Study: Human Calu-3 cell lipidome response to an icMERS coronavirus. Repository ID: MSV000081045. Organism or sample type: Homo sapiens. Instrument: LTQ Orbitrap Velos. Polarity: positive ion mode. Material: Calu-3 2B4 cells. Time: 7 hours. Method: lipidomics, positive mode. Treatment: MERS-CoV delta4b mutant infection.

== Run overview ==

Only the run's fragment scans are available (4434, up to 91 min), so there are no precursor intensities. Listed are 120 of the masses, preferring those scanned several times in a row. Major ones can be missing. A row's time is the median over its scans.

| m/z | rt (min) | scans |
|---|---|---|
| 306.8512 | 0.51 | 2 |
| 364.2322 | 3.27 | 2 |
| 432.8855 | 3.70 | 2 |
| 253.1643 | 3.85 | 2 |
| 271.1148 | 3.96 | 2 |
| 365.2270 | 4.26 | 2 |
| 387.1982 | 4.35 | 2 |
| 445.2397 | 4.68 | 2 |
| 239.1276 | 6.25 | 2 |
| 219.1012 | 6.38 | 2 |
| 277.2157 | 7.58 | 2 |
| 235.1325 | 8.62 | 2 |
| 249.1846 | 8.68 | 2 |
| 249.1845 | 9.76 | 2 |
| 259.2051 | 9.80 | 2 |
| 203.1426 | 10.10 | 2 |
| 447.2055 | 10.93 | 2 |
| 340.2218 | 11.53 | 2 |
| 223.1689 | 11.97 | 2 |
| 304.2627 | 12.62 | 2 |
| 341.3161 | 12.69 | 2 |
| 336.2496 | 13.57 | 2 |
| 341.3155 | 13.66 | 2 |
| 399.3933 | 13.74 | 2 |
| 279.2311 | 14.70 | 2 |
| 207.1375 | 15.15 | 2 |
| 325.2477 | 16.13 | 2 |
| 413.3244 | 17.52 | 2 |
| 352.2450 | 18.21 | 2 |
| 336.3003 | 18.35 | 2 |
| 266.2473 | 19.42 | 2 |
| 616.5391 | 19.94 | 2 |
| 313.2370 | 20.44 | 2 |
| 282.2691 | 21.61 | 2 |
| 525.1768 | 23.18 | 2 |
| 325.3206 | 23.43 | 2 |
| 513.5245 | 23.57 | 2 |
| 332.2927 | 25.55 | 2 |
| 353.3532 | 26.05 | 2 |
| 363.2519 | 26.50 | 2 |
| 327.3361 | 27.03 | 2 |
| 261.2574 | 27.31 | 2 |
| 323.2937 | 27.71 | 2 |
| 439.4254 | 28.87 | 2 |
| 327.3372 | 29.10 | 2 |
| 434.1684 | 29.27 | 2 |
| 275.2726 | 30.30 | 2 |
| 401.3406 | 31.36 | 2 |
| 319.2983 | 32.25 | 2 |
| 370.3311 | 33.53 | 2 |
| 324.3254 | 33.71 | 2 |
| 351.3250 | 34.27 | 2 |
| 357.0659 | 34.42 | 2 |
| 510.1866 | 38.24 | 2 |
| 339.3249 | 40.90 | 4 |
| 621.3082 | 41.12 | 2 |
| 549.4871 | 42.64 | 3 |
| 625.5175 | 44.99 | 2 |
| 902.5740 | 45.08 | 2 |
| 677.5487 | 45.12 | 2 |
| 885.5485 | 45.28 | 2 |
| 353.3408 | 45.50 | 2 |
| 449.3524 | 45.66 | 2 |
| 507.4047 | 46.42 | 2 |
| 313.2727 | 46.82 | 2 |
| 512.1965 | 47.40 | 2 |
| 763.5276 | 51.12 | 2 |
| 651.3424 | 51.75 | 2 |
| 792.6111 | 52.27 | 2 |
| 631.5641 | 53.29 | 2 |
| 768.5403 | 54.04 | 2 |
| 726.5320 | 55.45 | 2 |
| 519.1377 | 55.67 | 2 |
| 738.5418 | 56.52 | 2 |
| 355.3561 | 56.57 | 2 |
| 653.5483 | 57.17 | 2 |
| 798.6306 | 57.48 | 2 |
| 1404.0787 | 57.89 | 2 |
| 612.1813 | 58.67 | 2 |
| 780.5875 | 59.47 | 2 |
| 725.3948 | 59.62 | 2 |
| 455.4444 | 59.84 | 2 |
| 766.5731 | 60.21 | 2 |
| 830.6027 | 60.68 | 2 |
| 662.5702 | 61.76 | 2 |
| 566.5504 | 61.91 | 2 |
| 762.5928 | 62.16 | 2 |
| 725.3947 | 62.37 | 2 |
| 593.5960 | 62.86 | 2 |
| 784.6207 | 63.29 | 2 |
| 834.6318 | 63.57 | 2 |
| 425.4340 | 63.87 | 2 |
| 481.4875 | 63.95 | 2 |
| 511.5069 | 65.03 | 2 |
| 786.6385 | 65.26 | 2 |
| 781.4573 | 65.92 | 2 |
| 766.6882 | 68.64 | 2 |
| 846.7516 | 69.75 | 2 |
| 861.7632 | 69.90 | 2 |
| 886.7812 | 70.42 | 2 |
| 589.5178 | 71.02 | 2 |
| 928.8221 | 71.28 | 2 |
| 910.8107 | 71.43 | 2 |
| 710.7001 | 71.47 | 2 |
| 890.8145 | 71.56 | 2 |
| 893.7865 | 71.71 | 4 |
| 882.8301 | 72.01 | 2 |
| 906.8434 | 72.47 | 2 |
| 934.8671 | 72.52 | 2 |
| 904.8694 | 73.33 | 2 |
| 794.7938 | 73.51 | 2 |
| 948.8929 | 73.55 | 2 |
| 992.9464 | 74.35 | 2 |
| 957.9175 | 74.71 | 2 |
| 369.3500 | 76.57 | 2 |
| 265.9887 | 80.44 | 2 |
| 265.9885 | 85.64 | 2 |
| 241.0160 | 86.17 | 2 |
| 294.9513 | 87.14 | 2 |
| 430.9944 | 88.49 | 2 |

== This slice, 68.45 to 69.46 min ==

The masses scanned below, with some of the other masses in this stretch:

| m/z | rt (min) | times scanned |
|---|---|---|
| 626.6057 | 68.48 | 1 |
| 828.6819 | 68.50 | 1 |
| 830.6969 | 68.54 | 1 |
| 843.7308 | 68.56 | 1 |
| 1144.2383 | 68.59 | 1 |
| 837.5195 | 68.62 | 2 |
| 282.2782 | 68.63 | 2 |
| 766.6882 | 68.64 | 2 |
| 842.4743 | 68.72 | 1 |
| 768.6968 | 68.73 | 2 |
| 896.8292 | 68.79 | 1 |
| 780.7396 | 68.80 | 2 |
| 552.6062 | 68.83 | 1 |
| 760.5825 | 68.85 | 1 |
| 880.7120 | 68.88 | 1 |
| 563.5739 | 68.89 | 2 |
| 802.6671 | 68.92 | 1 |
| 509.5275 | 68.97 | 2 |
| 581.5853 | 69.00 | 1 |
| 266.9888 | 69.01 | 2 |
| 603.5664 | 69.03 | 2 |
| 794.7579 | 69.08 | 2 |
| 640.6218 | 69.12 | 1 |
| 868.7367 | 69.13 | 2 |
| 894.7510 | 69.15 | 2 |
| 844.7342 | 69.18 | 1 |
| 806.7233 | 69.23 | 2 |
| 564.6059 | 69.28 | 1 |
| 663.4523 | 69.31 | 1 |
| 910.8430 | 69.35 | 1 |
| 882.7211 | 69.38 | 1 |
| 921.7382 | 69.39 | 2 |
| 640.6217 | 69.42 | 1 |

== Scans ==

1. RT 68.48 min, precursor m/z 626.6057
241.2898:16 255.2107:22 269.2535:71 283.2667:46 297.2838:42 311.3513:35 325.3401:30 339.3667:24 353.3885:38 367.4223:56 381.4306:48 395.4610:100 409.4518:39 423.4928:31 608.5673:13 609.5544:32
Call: Tentative composition C39H80NO4+. Some main peaks are unassigned, so the spectrum may be mixed.

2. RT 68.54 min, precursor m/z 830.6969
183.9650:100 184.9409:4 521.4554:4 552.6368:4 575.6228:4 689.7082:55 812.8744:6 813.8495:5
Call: Tentative composition C48H97NO7P+. This scan alone may not settle the call.

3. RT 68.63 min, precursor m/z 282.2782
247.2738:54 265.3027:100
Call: Tentative composition C18H36NO+. Some main peaks are unassigned, so the spectrum may be mixed.

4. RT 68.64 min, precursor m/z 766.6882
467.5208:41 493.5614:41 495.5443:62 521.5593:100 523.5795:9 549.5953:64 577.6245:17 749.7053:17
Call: The ion is C47H92NO6+. This scan alone may not settle the call.

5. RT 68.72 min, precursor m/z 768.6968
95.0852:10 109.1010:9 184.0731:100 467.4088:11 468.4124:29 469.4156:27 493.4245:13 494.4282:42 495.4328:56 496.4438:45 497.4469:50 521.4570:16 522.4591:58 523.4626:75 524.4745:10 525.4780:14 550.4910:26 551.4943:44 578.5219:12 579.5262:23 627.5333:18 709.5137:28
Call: By mass alone: 109.1010 C8H13+, 95.0852 C7H11+.

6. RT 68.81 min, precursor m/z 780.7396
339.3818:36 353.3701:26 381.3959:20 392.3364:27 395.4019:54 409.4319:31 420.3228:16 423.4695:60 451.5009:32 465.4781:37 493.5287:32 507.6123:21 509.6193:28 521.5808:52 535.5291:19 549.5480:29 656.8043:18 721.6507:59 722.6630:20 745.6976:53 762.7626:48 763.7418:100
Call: The ion is C49H98NO5+. This scan alone may not settle the call.

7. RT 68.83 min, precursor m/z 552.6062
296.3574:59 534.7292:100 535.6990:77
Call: Likely inorganic or metal-containing ion.

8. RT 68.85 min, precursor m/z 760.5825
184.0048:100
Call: The ion is C42H83NO8P+. This scan alone may not settle the call.

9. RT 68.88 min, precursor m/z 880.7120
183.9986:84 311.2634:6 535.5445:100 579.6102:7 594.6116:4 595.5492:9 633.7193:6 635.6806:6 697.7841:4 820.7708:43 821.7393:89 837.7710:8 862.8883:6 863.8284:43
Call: Tentative composition C52H99NO7P+.

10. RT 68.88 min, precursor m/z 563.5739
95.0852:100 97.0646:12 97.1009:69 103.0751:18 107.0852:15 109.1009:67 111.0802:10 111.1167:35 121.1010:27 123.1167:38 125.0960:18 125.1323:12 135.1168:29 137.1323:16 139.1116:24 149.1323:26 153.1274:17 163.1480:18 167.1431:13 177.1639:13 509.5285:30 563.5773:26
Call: Tentative composition C38H75O2+. This scan alone may not settle the call.
Peak formulas, by exact mass: 95.0852 C7H11+; 97.0646 C6H9O+; 97.1009 C7H13+; 103.0751 C5H11O2+; 107.0852 C8H11+; 109.1009 C8H13+; 111.0802 C7H11O+; 111.1167 C8H15+; 121.1010 C9H13+; 123.1167 C9H15+; 125.0960 C8H13O+; 125.1323 C9H17+; 135.1168 C10H15+; 137.1323 C10H17+; 139.1116 C9H15O+; 149.1323 C11H17+; 153.1274 C10H17O+; 163.1480 C12H19+; 167.1431 C11H19O+; 177.1639 C13H21+; 509.5285 C34H69O2+; 563.5773 C38H75O2+ precursor

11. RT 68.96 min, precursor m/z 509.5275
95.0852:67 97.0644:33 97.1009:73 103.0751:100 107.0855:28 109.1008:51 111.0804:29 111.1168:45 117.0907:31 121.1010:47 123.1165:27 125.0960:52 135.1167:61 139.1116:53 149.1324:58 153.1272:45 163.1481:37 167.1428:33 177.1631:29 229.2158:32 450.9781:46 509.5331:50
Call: Tentative formulas, best first: C34H69O2+, score 0.87. If right, neutral C34H68O2, [M+H]+. If C34H69O2+: fragments: 229.2158 C14H29O2+, 177.1631 C13H21+, 167.1428 C11H19O+, 163.1481 C12H19+, 153.1272 C10H17O+, 149.1324 C11H17+, 139.1116 C9H15O+, 135.1167 C10H15+, 125.0960 C8H13O+, 123.1165 C9H15+, 121.1010 C9H13+, 117.0907 C6H13O2+, 111.1168 C8H15+, 111.0804 C7H11O+, 109.1008 C8H13+, 107.0855 C8H11+, 103.0751 C5H11O2+, 97.1009 C7H13+, 97.0644 C6H9O+, 95.0852 C7H11+.

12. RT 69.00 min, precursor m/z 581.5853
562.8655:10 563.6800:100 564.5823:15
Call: Tentative composition C38H77O3+. Another ion of the same compound would help confirm this.

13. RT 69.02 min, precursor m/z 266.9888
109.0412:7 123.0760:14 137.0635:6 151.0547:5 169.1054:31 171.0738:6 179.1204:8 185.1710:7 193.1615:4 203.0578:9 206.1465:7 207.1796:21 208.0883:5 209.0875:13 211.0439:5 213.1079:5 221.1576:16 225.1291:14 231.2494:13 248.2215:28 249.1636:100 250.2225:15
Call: Likely inorganic or metal-containing ion. This scan alone may not settle the call.

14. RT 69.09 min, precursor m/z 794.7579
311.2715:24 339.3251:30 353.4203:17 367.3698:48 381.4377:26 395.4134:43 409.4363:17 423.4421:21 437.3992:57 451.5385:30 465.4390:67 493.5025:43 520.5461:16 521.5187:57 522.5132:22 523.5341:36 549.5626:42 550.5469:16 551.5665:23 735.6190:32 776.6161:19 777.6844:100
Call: Tentative composition C50H100NO5+.

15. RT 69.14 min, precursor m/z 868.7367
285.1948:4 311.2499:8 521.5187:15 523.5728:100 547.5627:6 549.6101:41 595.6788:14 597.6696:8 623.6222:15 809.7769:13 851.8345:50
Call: Tentative composition C55H98NO6+.

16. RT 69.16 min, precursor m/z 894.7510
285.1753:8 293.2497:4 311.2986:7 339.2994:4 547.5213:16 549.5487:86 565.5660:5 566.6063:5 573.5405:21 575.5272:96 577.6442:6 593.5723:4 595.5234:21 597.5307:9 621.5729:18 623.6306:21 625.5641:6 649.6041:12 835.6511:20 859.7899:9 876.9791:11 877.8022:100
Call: Tentative composition C57H100NO6+. Class: Glycerolipids.
Peak formulas, by exact mass: 547.5213 C40H67+; 573.5405 C42H69+; 575.5272 C37H69NO3+•; 623.6306 C41H83O3+

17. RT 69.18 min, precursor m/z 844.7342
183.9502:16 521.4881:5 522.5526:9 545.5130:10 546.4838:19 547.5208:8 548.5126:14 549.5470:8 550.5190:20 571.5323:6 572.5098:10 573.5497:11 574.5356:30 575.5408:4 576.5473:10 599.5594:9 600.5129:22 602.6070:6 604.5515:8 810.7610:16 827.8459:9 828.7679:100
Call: Tentative composition C53H98NO6+. This scan alone may not settle the call. Some main peaks are unassigned, so the spectrum may be mixed.

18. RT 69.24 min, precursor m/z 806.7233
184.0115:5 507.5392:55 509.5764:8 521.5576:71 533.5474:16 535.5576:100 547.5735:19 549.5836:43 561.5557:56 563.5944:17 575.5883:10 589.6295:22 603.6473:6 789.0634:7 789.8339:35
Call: The ion is C50H96NO6+. This scan alone may not settle the call.

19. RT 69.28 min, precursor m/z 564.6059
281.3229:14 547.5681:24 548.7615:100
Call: Tentative composition C38H78NO+. This scan alone may not settle the call.

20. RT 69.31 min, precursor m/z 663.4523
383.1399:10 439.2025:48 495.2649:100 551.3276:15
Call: Likely Tris(2,4-di-tert-butylphenyl)phosphate, CC(C)(C)c1ccc(OP(=O)(Oc2ccc(C(C)(C)C)cc2C(C)(C)C)Oc2ccc(C(C)(C)C)cc2C(C)(C)C)c(C(C)(C)C)c1 or a close isomer (C42H63O4P, [M+H]+). Class: Organic phosphoric acids and derivatives.
Peak formulas, by exact mass: 383.1399 C22H24O4P+; 439.2025 C26H32O4P+; 495.2649 C30H40O4P+; 551.3276 C34H48O4P+
Chance of each structure for C42H63O4P [M+H]+: Tris(2,4-di-tert-butylphenyl)phosphate, CC(C)(C)c1ccc(OP(=O)(Oc2ccc(C(C)(C)C)cc2C(C)(C)C)Oc2ccc(C(C)(C)C)cc2C(C)(C)C)c(C(C)(C)C)c1 0.43; tris(3,5-ditert-butylphenyl) phosphate, CC(C)(C)c1cc(OP(=O)(Oc2cc(C(C)(C)C)cc(C(C)(C)C)c2)Oc2cc(C(C)(C)C)cc(C(C)(C)C)c2)cc(C(C)(C)C)c1 0.03; other 0.54

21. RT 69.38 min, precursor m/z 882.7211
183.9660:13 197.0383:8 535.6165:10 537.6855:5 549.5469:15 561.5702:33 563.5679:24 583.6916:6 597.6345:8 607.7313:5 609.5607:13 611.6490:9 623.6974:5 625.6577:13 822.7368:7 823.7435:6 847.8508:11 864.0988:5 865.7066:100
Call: Tentative composition C52H99NO7P+. The selected precursor is its M+2 isotope peak.

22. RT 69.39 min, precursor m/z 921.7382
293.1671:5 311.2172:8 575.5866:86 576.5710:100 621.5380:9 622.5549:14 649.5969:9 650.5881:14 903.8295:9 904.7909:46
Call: Tentative composition C54H102N2O7P+. Another ion of the same compound would help confirm this.
Peak formulas, by exact mass: 575.5866 C38H75N2O+; 576.5710 C38H74NO2+; 650.5881 C44H76NO2+

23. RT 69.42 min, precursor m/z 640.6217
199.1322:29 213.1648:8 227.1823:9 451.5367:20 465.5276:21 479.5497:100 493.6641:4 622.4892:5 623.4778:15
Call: Tentative composition C40H82NO4+. This scan alone may not settle the call. Some main peaks are unassigned, so the spectrum may be mixed.

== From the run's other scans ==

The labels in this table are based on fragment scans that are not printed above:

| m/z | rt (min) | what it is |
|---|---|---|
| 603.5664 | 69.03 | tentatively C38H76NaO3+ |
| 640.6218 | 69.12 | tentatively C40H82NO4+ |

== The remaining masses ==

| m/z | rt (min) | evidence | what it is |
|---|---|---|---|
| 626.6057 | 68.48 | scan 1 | tentatively C39H80NO4+ (the spectrum may be mixed) |
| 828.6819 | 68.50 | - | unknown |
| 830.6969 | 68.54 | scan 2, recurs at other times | tentatively C48H97NO7P+ (perhaps background, or a peak's tail) |
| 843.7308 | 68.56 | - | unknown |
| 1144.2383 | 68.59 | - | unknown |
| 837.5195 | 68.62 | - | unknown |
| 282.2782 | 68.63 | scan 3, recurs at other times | tentatively C18H36NO+ (the spectrum may be mixed) (perhaps background, or a peak's tail) |
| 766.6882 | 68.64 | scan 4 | probably C47H92NO6+ |
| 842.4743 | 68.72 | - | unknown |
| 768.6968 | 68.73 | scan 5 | unknown |
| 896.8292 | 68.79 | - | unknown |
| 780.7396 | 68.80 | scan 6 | probably C49H98NO5+ |
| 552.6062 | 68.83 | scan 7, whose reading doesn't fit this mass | unknown |
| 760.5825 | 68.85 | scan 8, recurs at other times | probably C42H83NO8P+ (perhaps background, or a peak's tail) |
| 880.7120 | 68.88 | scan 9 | tentatively C52H99NO7P+ |
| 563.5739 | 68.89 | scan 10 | tentatively C38H75O2+ |
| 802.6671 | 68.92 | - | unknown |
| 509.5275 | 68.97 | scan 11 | unknown |
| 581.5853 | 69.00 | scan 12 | tentatively C38H77O3+ |
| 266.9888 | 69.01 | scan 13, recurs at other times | probably an inorganic or metal-containing ion (perhaps background, or a peak's tail) |
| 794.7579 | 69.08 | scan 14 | tentatively C50H100NO5+ |
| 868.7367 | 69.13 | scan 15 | tentatively C55H98NO6+ |
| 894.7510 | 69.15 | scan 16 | tentatively C57H100NO6+ |
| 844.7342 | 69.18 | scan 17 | tentatively C53H98NO6+ (the spectrum may be mixed) |
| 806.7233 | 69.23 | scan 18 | probably C50H96NO6+ |
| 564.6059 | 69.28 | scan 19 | tentatively C38H78NO+ |
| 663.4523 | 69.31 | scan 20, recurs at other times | likely Tris(2,4-di-tert-butylphenyl)phosphate or an isomer, C42H63O4P [M+H]+, usually a lab contaminant (perhaps background, or a peak's tail) |
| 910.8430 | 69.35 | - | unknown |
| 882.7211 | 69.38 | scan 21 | perhaps an isotope peak of C52H99NO7P+ |
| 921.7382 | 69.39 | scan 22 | tentatively C54H102N2O7P+ |
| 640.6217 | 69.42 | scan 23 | tentatively C40H82NO4+ (the spectrum may be mixed) |